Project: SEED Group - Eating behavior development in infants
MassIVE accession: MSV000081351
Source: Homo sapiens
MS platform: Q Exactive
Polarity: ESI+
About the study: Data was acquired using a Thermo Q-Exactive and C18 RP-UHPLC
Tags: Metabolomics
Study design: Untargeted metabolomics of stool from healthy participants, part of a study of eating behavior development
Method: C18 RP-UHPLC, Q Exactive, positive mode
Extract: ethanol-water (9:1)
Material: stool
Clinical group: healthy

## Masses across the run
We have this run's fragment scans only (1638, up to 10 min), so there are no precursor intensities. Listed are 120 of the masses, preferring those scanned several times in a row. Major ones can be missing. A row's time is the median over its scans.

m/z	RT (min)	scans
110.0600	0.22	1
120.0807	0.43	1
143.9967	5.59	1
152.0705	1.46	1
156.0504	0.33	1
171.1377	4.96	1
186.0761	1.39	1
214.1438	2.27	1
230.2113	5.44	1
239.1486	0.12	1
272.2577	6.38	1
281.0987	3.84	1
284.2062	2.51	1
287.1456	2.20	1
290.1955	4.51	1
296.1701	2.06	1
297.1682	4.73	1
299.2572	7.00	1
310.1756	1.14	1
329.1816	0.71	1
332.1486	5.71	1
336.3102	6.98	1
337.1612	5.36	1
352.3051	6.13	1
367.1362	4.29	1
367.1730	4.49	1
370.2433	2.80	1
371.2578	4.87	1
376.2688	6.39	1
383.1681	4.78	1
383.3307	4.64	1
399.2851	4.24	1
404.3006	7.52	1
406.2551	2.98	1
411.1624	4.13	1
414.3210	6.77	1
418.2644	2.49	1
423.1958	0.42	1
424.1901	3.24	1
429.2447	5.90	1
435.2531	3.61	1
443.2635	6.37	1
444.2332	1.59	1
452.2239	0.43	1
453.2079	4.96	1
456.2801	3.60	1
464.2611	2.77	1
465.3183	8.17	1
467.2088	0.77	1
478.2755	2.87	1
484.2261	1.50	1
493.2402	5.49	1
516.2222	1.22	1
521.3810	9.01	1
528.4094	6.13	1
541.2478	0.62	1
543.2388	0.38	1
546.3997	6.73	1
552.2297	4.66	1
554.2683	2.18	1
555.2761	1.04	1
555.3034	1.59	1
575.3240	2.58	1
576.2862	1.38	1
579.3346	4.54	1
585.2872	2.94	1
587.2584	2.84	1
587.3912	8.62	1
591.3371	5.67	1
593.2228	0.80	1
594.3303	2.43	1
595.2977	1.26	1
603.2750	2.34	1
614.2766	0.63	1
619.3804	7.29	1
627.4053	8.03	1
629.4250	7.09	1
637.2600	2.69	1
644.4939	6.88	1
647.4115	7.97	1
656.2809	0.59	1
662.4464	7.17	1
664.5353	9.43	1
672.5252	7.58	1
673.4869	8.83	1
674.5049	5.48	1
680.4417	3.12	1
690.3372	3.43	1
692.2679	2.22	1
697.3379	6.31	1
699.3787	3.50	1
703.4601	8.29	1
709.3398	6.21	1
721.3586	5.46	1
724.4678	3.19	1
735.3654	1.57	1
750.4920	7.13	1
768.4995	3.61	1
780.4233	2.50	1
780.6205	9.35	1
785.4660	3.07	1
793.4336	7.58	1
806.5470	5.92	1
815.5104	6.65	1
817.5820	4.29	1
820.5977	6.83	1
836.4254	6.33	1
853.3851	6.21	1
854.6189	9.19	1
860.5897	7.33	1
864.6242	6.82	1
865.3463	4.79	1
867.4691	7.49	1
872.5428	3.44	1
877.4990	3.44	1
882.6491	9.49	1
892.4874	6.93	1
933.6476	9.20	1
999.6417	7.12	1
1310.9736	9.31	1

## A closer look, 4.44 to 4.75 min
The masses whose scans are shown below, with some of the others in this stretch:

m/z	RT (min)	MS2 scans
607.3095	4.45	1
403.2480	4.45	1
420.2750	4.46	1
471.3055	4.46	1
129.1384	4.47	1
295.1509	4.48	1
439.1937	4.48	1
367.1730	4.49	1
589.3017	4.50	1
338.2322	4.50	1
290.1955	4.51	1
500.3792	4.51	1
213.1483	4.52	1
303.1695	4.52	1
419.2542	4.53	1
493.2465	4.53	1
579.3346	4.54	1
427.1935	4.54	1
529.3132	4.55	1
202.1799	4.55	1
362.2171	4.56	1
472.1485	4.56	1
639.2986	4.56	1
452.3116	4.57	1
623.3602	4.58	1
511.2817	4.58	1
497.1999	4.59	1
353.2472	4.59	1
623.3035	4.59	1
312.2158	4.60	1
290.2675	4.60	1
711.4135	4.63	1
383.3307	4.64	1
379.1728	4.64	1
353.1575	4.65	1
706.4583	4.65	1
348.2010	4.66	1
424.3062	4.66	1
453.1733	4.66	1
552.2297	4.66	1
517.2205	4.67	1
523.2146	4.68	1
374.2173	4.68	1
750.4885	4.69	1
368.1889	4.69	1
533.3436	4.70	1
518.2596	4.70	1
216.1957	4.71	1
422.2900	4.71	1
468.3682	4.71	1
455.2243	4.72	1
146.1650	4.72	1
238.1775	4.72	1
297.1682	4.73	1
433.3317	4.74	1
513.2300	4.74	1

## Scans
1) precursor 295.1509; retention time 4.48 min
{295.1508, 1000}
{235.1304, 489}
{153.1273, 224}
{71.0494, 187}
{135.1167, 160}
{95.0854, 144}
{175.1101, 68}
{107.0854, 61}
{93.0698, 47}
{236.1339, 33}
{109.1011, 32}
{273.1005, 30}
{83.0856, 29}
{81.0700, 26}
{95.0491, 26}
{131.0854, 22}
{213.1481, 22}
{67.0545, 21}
Likely formula C14H24O5 ([M+Na]+, ion C14H24NaO5+). This scan alone may not settle the call. (p = 0.85).
Assigned peaks:
m/z 67.0545 C5H7+
m/z 71.0494 C4H7O+
m/z 81.0700 C6H9+
m/z 83.0856 C6H11+
m/z 93.0698 C7H9+
m/z 95.0491 C6H7O+
m/z 95.0854 C7H11+
m/z 107.0854 C8H11+
m/z 109.1011 C8H13+
m/z 131.0854 C10H11+
m/z 135.1167 C10H15+
m/z 153.1273 C10H17O+
m/z 175.1101 C10H16NaO+
m/z 213.1481 C12H21O3+ (loss of C2H3NaO2)
m/z 235.1304 C12H20NaO3+ (loss of C2H4O2)
m/z 295.1508 C14H24NaO5+ (precursor)

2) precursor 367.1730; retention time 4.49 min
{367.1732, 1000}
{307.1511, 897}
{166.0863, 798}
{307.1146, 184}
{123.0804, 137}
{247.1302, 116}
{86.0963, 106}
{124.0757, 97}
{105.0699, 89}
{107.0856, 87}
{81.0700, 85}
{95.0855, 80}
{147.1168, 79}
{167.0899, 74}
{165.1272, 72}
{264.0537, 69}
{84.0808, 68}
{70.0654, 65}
Losses from the precursor: C2H4O2 to 307.1511. By mass alone: 166.0863 C9H12NO2+, 165.1272 C11H17O+, 147.1168 C11H15+, 124.0757 C7H10NO+, 123.0804 C8H11O+, 107.0856 C8H11+, 105.0699 C8H9+, 95.0855 C7H11+, 86.0963 C5H12N+, 84.0808 C5H10N+, 81.0700 C6H9+, 70.0654 C4H8N+. No confident formula. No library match.

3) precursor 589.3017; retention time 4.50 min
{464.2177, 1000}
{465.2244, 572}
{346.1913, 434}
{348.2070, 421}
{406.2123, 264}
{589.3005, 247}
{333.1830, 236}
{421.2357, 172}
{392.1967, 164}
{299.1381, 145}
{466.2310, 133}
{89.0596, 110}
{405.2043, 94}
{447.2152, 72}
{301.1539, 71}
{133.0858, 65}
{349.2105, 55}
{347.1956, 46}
Likely formula C33H40N4O6 ([M+H]+, ion C33H41N4O6+). (p = 0.75). Likely class: Tetrapyrroles and derivatives.
Assigned peaks:
m/z 299.1381 C17H19N2O3+
m/z 301.1539 C17H21N2O3+
m/z 333.1830 C21H23N3O+•
m/z 346.1913 C22H24N3O+
m/z 348.2070 C22H26N3O+
m/z 392.1967 C23H26N3O3+
m/z 406.2123 C24H28N3O3+
m/z 464.2177 C26H30N3O5+
m/z 465.2244 C26H31N3O5+•
m/z 589.3005 C33H41N4O6+ (precursor)
Ranked candidates for C33H40N4O6 [M+H]+:
CC=C1C(=CC2=NC(=Cc3[nH]c(CC4NC(=O)C(CC)=C4C)c(C)c3CCC(=O)O)C(CCC(=O)O)=C2C)NC(=O)C1C (in silico) 0.10
not listed 0.90

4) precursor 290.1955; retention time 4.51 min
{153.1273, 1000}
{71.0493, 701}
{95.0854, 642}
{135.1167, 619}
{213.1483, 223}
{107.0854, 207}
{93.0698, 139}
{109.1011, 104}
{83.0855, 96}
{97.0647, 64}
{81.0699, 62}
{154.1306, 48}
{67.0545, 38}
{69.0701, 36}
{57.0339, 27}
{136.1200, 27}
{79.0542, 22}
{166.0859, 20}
Elutes with scan 1, and the two masses fit one molecule, C14H24O5, as [M+Na]+ there and [M+NH4]+ here. So this ion is probably C14H28NO5+.
Assigned peaks:
m/z 71.0493 C4H7O+
m/z 81.0699 C6H9+
m/z 83.0855 C6H11+
m/z 93.0698 C7H9+
m/z 95.0854 C7H11+
m/z 97.0647 C6H9O+
m/z 107.0854 C8H11+
m/z 109.1011 C8H13+
m/z 135.1167 C10H15+
m/z 153.1273 C10H17O+
m/z 213.1483 C12H21O3+ (loss of C2H7NO2)

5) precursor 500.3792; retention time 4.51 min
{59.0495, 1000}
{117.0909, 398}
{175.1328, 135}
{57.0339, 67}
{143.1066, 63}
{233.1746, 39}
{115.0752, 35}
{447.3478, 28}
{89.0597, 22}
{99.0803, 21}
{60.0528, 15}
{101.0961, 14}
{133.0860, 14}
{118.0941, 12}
Likely PPG (8), CC(O)COC(C)COC(C)COC(C)COC(C)COC(C)COC(C)COC(C)CO (C24H50O9, [M+NH4]+). (p = 0.72). Likely class: Organooxygen compounds.
Assigned peaks:
m/z 57.0339 C3H5O+
m/z 59.0495 C3H7O+
m/z 117.0909 C6H13O2+
m/z 143.1066 C8H15O2+
m/z 175.1328 C9H19O3+
Ranked candidates for C24H50O9 [M+NH4]+:
PPG (8), CC(O)COC(C)COC(C)COC(C)COC(C)COC(C)COC(C)COC(C)CO 0.72
CC(O)COC(C)COC(C)COC(C)COCC(C)OCC(C)OCC(C)OCC(C)O 0.06
not listed 0.22

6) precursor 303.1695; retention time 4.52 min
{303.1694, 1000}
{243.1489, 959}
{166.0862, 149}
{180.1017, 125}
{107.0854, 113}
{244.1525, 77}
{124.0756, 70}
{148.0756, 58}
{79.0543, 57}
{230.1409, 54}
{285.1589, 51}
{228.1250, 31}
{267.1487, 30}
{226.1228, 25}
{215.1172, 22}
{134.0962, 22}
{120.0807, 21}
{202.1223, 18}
Tentatively CCC1=C(C)C(=O)NC1=Cc1[nH]c(C)c(CCC(=O)O)c1C or a related isomer (C17H22N2O3, [M+H]+). (p = 0.52). Likely class: Tetrapyrroles and derivatives.
Assigned peaks:
m/z 79.0543 C6H7+
m/z 107.0854 C8H11+
m/z 124.0756 C7H10NO+
m/z 148.0756 C9H10NO+
m/z 166.0862 C9H12NO2+
m/z 180.1017 C10H14NO2+
m/z 243.1489 C15H19N2O+ (loss of C2H4O2)
m/z 285.1589 C17H21N2O2+ (loss of H2O)
m/z 303.1694 C17H23N2O3+ (precursor)
Ranked candidates for C17H22N2O3 [M+H]+:
CCC1=C(C)C(=O)NC1=Cc1[nH]c(C)c(CCC(=O)O)c1C 0.29
CCC1=C(CC)C(=Cc2[nH]cc(CCC(=O)O)c2C)NC1=O 0.05
CCC1=C(C)C(=O)NC1=Cc1cc(C)c(CCCC(=O)O)[nH]1 0.04
not listed 0.62

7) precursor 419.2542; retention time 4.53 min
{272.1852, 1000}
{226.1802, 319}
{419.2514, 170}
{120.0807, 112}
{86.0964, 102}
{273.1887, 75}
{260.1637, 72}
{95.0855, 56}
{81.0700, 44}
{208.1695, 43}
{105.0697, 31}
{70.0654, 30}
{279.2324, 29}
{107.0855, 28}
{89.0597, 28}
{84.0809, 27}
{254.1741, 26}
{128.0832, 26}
By mass alone: 120.0807 C8H10N+, 95.0855 C7H11+, 86.0964 C5H12N+. Tentative formulas, best first: C23H35N2O5+, score 0.45. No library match.

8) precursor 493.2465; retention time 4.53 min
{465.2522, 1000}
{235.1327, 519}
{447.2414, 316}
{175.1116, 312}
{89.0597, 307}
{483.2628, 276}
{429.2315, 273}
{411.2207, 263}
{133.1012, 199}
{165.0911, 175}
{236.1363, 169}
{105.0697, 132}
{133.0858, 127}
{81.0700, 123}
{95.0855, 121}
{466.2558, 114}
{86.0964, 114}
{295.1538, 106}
Best ion formula, uncertain: C22H38NO11+. What was isolated is the M+1 isotope of that ion. (p = 0.65)

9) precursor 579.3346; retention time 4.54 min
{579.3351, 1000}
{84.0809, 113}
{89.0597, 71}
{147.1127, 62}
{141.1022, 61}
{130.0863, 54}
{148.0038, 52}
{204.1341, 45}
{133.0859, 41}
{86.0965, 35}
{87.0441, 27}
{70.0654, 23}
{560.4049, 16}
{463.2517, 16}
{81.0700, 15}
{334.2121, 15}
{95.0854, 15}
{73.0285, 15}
By mass alone: 147.1127 C6H15N2O2+, 141.1022 C7H13N2O+, 130.0863 C6H12NO2+, 95.0854 C7H11+, 89.0597 C4H9O2+, 87.0441 C4H7O2+, 86.0965 C5H12N+, 84.0809 C5H10N+, 81.0700 C6H9+, 73.0285 C3H5O2+, 70.0654 C4H8N+. Possible markers: 89.0597 (polyethylene glycol unit), 86.0965 (leucine or isoleucine immonium), 84.0809 (lysine or pipecolate immonium). No confident formula. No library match.

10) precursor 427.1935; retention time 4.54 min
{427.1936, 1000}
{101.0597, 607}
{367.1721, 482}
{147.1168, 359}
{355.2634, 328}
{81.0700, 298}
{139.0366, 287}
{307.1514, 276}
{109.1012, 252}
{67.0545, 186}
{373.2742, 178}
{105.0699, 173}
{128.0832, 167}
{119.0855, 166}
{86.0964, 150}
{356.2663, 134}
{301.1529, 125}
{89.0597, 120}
Losses from the precursor: C2H4O2 to 367.1721. By mass alone: 147.1168 C11H15+, 119.0855 C9H11+, 109.1012 C8H13+, 105.0699 C8H9+, 101.0597 C5H9O2+, 89.0597 C4H9O2+, 86.0964 C5H12N+, 81.0700 C6H9+, 67.0545 C5H7+. Possible markers: 89.0597 (polyethylene glycol unit), 86.0964 (leucine or isoleucine immonium). No confident formula. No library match.

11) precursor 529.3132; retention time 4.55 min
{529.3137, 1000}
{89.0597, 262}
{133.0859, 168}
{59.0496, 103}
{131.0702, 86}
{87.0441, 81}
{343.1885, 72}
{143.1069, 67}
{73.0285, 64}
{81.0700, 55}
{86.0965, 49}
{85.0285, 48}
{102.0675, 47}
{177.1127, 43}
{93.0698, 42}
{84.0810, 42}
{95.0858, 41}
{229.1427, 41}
By mass alone: 143.1069 C8H15O2+, 131.0702 C6H11O3+, 95.0858 C7H11+, 93.0698 C7H9+, 89.0597 C4H9O2+, 87.0441 C4H7O2+, 86.0965 C5H12N+, 85.0285 C4H5O2+, 84.0810 C5H10N+, 81.0700 C6H9+, 73.0285 C3H5O2+, 59.0496 C3H7O+. Possible markers: 89.0597 (polyethylene glycol unit), 86.0965 (leucine or isoleucine immonium), 84.0810 (lysine or pipecolate immonium). No confident formula. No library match.

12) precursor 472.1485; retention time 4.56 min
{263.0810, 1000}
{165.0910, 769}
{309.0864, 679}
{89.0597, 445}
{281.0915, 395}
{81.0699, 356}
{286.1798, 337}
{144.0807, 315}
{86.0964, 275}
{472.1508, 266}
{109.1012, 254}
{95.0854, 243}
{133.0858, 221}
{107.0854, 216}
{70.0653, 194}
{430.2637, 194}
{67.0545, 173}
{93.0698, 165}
Likely formula C26H21N3O6 ([M+H]+, ion C26H22N3O6+). This scan alone may not settle the call. (p = 0.86).
Assigned peaks:
m/z 67.0545 C5H7+
m/z 70.0653 C4H8N+
m/z 81.0699 C6H9+
m/z 93.0698 C7H9+
m/z 95.0854 C7H11+
m/z 107.0854 C8H11+
m/z 109.1012 C8H13+
m/z 144.0807 C10H10N+
m/z 165.0910 C10H13O2+
m/z 263.0810 C16H11N2O2+
m/z 281.0915 C16H13N2O3+
m/z 309.0864 C17H13N2O4+
m/z 472.1508 C26H22N3O6+ (precursor)
Ranked candidates for C26H21N3O6 [M+H]+:
O=C(NC(Cc1ccc(O)cc1)C(=O)O)c1cc2c([nH]c3ccccc32)c(-c2ccc(CO)o2)n1 (in silico) 0.16
not listed 0.84

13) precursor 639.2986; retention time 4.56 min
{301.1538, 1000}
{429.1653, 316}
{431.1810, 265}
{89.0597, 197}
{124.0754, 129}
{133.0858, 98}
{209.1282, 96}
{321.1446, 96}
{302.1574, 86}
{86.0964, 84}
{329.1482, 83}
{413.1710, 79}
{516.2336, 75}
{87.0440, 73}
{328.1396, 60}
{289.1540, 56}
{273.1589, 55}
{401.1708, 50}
By mass alone: 124.0754 C7H10NO+, 89.0597 C4H9O2+, 87.0440 C4H7O2+, 86.0964 C5H12N+. Possible markers: 89.0597 (polyethylene glycol unit). No confident formula. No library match.

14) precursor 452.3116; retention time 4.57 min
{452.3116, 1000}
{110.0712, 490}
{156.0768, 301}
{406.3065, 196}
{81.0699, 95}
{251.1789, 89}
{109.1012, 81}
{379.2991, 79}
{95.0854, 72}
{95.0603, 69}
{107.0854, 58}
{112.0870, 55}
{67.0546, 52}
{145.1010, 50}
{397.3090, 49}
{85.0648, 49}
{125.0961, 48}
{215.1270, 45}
Likely formula C24H41N3O5 ([M+H]+, ion C24H42N3O5+). (p = 0.78).
Assigned peaks:
m/z 67.0546 C5H7+
m/z 81.0699 C6H9+
m/z 85.0648 C5H9O+
m/z 95.0603 C5H7N2+
m/z 95.0854 C7H11+
m/z 107.0854 C8H11+
m/z 109.1012 C8H13+
m/z 110.0712 C5H8N3+
m/z 112.0870 C5H10N3+
m/z 125.0961 C8H13O+
m/z 145.1010 C11H13+
m/z 156.0768 C6H10N3O2+
m/z 215.1270 C11H19O4+
m/z 406.3065 C23H40N3O3+ (loss of CH2O2)
m/z 452.3116 C24H42N3O5+ (precursor)

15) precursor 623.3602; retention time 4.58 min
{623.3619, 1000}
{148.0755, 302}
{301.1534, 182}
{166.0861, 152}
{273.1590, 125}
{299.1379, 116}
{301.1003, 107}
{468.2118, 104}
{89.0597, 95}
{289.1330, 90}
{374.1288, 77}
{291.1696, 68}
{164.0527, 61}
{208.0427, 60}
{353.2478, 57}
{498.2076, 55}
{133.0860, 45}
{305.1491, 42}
By mass alone: 89.0597 C4H9O2+. Possible markers: 89.0597 (polyethylene glycol unit). No confident formula. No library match.

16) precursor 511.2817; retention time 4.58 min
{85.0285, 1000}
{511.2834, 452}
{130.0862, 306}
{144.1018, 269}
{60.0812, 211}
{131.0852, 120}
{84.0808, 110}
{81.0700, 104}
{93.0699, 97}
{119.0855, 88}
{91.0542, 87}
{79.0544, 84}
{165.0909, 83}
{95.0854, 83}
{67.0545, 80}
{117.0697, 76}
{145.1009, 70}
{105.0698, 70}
By mass alone: 145.1009 C11H13+, 144.1018 C7H14NO2+, 131.0852 C10H11+, 130.0862 C6H12NO2+, 119.0855 C9H11+, 117.0697 C9H9+, 105.0698 C8H9+, 95.0854 C7H11+, 93.0699 C7H9+, 91.0542 C7H7+, 85.0285 C4H5O2+, 84.0808 C5H10N+, 81.0700 C6H9+, 79.0544 C6H7+, 67.0545 C5H7+, 60.0812 C3H10N+. Possible markers: 85.0285 (the acylcarnitine marker). No confident formula. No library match.

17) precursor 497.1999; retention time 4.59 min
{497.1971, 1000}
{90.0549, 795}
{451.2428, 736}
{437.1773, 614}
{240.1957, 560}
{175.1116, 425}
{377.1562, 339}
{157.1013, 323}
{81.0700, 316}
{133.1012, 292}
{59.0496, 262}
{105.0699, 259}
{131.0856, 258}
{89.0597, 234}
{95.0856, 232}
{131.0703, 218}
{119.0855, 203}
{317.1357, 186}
Losses from the precursor: C6H12O6 to 317.1357. By mass alone: 157.1013 C12H13+, 131.0856 C10H11+, 131.0703 C6H11O3+, 119.0855 C9H11+, 105.0699 C8H9+, 95.0856 C7H11+, 90.0549 C3H8NO2+, 89.0597 C4H9O2+, 81.0700 C6H9+, 59.0496 C3H7O+. Possible markers: 89.0597 (polyethylene glycol unit). No confident formula. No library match.

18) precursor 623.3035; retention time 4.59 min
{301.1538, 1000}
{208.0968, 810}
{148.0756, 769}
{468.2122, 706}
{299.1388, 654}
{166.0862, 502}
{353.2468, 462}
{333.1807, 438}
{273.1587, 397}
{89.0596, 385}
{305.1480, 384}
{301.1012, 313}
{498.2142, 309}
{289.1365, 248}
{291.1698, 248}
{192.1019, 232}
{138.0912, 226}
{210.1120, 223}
Best ion formula, uncertain: C33H43N4O8+. (p = 0.78).
Assigned peaks:
m/z 138.0912 C8H12NO+
m/z 148.0756 C9H10NO+
m/z 166.0862 C9H12NO2+
m/z 192.1019 C11H14NO2+
m/z 208.0968 C11H14NO3+
m/z 210.1120 C11H16NO3+
m/z 273.1587 C16H21N2O2+
m/z 291.1698 C16H23N2O3+
m/z 299.1388 C17H19N2O3+
m/z 301.1012 C24H13+
m/z 301.1538 C17H21N2O3+
m/z 333.1807 C18H25N2O4+
m/z 353.2468 C24H33O2+
m/z 468.2122 C25H30N3O6+
m/z 498.2142 C30H30N2O5+•

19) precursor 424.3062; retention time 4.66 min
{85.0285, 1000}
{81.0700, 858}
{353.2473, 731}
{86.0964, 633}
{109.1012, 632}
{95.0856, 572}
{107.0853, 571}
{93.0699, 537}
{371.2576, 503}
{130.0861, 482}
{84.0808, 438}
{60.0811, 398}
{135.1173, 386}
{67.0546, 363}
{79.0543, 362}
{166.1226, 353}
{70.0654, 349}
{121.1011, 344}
Lipid: CAR 17:3;O (C24H41NO5, [M+H]+).
Assigned peaks:
m/z 60.0811 C3H10N+
m/z 67.0546 C5H7+
m/z 70.0654 C4H8N+
m/z 79.0543 C6H7+
m/z 81.0700 C6H9+
m/z 84.0808 C5H10N+
m/z 85.0285 C4H5O2+
m/z 86.0964 C5H12N+
m/z 93.0699 C7H9+
m/z 95.0856 C7H11+
m/z 107.0853 C8H11+
m/z 109.1012 C8H13+
m/z 121.1011 C9H13+
m/z 130.0861 C6H12NO2+
m/z 135.1173 C10H15+
m/z 166.1226 C10H16NO+
m/z 353.2473 C24H33O2+
m/z 371.2576 C24H35O3+ (loss of 2 H2O + NH3)

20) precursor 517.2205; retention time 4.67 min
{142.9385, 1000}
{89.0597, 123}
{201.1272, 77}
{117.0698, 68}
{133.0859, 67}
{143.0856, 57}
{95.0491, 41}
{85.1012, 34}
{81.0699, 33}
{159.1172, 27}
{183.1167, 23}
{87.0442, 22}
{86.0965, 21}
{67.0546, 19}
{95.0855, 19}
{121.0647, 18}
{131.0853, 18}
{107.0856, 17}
By mass alone: 143.0856 C11H11+, 117.0698 C9H9+, 89.0597 C4H9O2+. No confident formula. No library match.

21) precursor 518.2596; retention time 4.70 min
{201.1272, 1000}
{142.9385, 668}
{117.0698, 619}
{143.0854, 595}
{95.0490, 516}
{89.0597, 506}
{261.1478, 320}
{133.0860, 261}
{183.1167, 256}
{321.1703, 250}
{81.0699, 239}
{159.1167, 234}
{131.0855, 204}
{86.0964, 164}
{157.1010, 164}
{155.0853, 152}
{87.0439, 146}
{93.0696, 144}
Likely formula C24H36O11 ([M+NH4]+, ion C24H40NO11+). (p = 0.97).
Assigned peaks:
m/z 81.0699 C6H9+
m/z 87.0439 C4H7O2+
m/z 89.0597 C4H9O2+
m/z 93.0696 C7H9+
m/z 95.0490 C6H7O+
m/z 117.0698 C9H9+
m/z 131.0855 C10H11+
m/z 143.0854 C11H11+
m/z 155.0853 C12H11+
m/z 157.1010 C12H13+
m/z 159.1167 C12H15+
m/z 183.1167 C14H15+
m/z 201.1272 C14H17O+
m/z 261.1478 C16H21O3+
m/z 321.1703 C18H25O5+

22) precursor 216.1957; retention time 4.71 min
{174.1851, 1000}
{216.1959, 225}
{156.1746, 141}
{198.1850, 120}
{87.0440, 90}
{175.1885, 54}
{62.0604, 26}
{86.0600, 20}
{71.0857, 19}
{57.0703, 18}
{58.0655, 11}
The ion is C12H26NO2+. (p = 1.00). Likely class: Carboxylic acids and derivatives.
Assigned peaks:
m/z 87.0440 C4H7O2+
m/z 156.1746 C10H22N+ (loss of C2H4O2)
m/z 174.1851 C10H24NO+ (loss of C2H2O)
m/z 198.1850 C12H24NO+ (loss of H2O)
m/z 216.1959 C12H26NO2+ (precursor)

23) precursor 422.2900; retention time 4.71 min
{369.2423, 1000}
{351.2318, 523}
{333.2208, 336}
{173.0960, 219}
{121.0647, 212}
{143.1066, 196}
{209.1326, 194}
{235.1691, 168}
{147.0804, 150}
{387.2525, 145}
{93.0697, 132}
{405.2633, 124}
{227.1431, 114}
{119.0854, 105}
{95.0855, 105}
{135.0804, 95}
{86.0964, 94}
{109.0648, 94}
The ion is C24H40NO5+. (p = 0.99). Likely class: Steroids and steroid derivatives.
Assigned peaks:
m/z 93.0697 C7H9+
m/z 95.0855 C7H11+
m/z 109.0648 C7H9O+
m/z 119.0854 C9H11+
m/z 121.0647 C8H9O+
m/z 135.0804 C9H11O+
m/z 143.1066 C8H15O2+
m/z 147.0804 C10H11O+
m/z 173.0960 C12H13O+
m/z 209.1326 C16H17+
m/z 227.1431 C16H19O+
m/z 235.1691 C15H23O2+
m/z 333.2208 C24H29O+
m/z 351.2318 C24H31O2+
m/z 369.2423 C24H33O3+ (loss of 2 H2O + NH3)
m/z 387.2525 C24H35O4+ (loss of H2O + NH3)
m/z 405.2633 C24H37O5+ (loss of NH3)

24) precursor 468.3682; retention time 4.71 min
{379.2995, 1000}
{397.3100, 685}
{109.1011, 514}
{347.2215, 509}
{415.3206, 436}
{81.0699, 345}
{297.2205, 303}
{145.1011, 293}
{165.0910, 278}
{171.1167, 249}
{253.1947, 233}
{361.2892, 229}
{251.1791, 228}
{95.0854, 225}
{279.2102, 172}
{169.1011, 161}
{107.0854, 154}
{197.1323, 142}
Likely formula C27H46O5 ([M+NH4]+, ion C27H50NO5+). (p = 0.92). Likely class: Steroids and steroid derivatives.
Assigned peaks:
m/z 81.0699 C6H9+
m/z 95.0854 C7H11+
m/z 107.0854 C8H11+
m/z 109.1011 C8H13+
m/z 145.1011 C11H13+
m/z 165.0910 C10H13O2+
m/z 169.1011 C13H13+
m/z 171.1167 C13H15+
m/z 197.1323 C15H17+
m/z 251.1791 C19H23+
m/z 253.1947 C19H25+
m/z 379.2995 C27H39O+
m/z 397.3100 C27H41O2+
m/z 415.3206 C27H43O3+ (loss of 2 H2O + NH3)

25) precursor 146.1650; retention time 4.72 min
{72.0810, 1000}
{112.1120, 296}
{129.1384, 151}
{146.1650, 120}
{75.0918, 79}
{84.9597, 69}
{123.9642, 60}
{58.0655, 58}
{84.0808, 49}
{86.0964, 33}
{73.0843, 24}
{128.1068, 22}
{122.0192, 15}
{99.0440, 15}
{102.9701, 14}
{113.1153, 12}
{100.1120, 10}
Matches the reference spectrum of spermidine. Formula C7H19N3, ion [M+H]+, structure NCCCCNCCCN. Stereochemistry is not determined. (Organic nitrogen compounds > Organonitrogen compounds).
Assigned peaks:
m/z 58.0655 C3H8N+ (loss of C4H12N2)
m/z 72.0810 C4H10N+ (loss of C3H10N2)
m/z 75.0918 C3H11N2+ (loss of C4H9N)
m/z 129.1384 C7H17N2+ (loss of NH3)
m/z 146.1650 C7H20N3+ (precursor)

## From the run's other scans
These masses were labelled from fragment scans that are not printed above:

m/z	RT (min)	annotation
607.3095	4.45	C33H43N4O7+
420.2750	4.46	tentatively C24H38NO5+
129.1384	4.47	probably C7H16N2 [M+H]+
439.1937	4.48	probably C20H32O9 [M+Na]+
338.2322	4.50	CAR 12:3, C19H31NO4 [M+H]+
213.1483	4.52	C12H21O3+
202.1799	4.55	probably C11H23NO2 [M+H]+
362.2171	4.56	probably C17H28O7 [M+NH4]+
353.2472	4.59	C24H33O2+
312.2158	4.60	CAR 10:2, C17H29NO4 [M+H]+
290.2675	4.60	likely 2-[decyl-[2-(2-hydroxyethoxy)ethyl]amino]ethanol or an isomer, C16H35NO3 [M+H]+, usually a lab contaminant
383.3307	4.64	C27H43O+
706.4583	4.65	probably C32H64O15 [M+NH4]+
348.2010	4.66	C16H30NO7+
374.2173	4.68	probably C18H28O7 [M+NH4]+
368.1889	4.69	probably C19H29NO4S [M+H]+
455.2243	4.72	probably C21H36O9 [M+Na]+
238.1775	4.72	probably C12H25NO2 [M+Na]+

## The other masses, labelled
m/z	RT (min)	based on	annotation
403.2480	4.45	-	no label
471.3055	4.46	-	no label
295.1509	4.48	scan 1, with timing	probably [M+Na]+ of the molecule that gives 290.1955 (C14H24O5)
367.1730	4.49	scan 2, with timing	probably [M+Na]+ of the molecule that gives 362.2171 (C17H28O7)
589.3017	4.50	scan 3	probably C33H40N4O6 [M+H]+
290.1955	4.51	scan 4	probably C14H24O5 [M+NH4]+
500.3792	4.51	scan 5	likely PPG (8), C24H50O9 [M+NH4]+, usually a lab contaminant
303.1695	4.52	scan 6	tentatively CCC1=C(C)C(=O)NC1=Cc1[nH]c(C)c(CCC(=O)O)c1C or an isomer, C17H22N2O3 [M+H]+
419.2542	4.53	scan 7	no label
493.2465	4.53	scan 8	perhaps an isotope peak of C22H38NO11+
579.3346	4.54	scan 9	no label
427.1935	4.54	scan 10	no label
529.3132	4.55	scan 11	no label
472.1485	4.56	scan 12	probably C26H21N3O6 [M+H]+
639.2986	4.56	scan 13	no label
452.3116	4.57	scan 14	probably C24H41N3O5 [M+H]+
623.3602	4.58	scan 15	no label
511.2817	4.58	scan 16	no label
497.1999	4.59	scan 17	no label
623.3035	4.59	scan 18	tentatively C33H43N4O8+
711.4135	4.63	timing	probably [M+Na]+ of the molecule that gives 706.4583 (C32H64O15)
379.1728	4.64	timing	probably [M+Na]+ of the molecule that gives 374.2173 (C18H28O7)
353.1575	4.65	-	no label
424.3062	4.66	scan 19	CAR 17:3;O, C24H41NO5 [M+H]+
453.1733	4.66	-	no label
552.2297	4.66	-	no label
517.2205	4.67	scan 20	no label
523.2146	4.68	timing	probably [M+Na]+ of the molecule that gives 518.2596 (C24H36O11)
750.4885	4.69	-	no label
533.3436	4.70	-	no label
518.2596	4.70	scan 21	probably C24H36O11 [M+NH4]+
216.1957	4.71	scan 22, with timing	probably [M+H]+ of the molecule that gives 238.1775 (C12H25NO2)
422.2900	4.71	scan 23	C24H40NO5+
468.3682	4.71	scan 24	probably C27H46O5 [M+NH4]+
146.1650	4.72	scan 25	putatively spermidine, C7H19N3 [M+H]+
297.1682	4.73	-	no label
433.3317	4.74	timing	probably [M+H-H2O]+ of the molecule that gives 468.3682 (C27H46O5)
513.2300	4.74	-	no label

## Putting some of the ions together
- At 4.51 min, 2 masses probably come from one molecule, C14H24O5: 290.1955 [M+NH4]+ and 295.1509 [M+Na]+.
- At 4.56 min, 2 masses probably come from one molecule, C17H28O7: 362.2171 [M+NH4]+ and 367.1730 [M+Na]+.
- At 4.65 min, 2 masses probably come from one molecule, C32H64O15: 706.4583 [M+NH4]+ and 711.4135 [M+Na]+.
- At 4.68 min, 2 masses probably come from one molecule, C18H28O7: 374.2173 [M+NH4]+ and 379.1728 [M+Na]+.
- At 4.70 min, 2 masses probably come from one molecule, C24H36O11: 518.2596 [M+NH4]+ and 523.2146 [M+Na]+.
- At 4.71 min, 2 masses probably come from one molecule, C27H46O5: 468.3682 [M+NH4]+ and 433.3317 [M+H-H2O]+.
- At 4.72 min, 2 masses probably come from one molecule, C12H25NO2: 238.1775 [M+Na]+ and 216.1957 [M+H]+.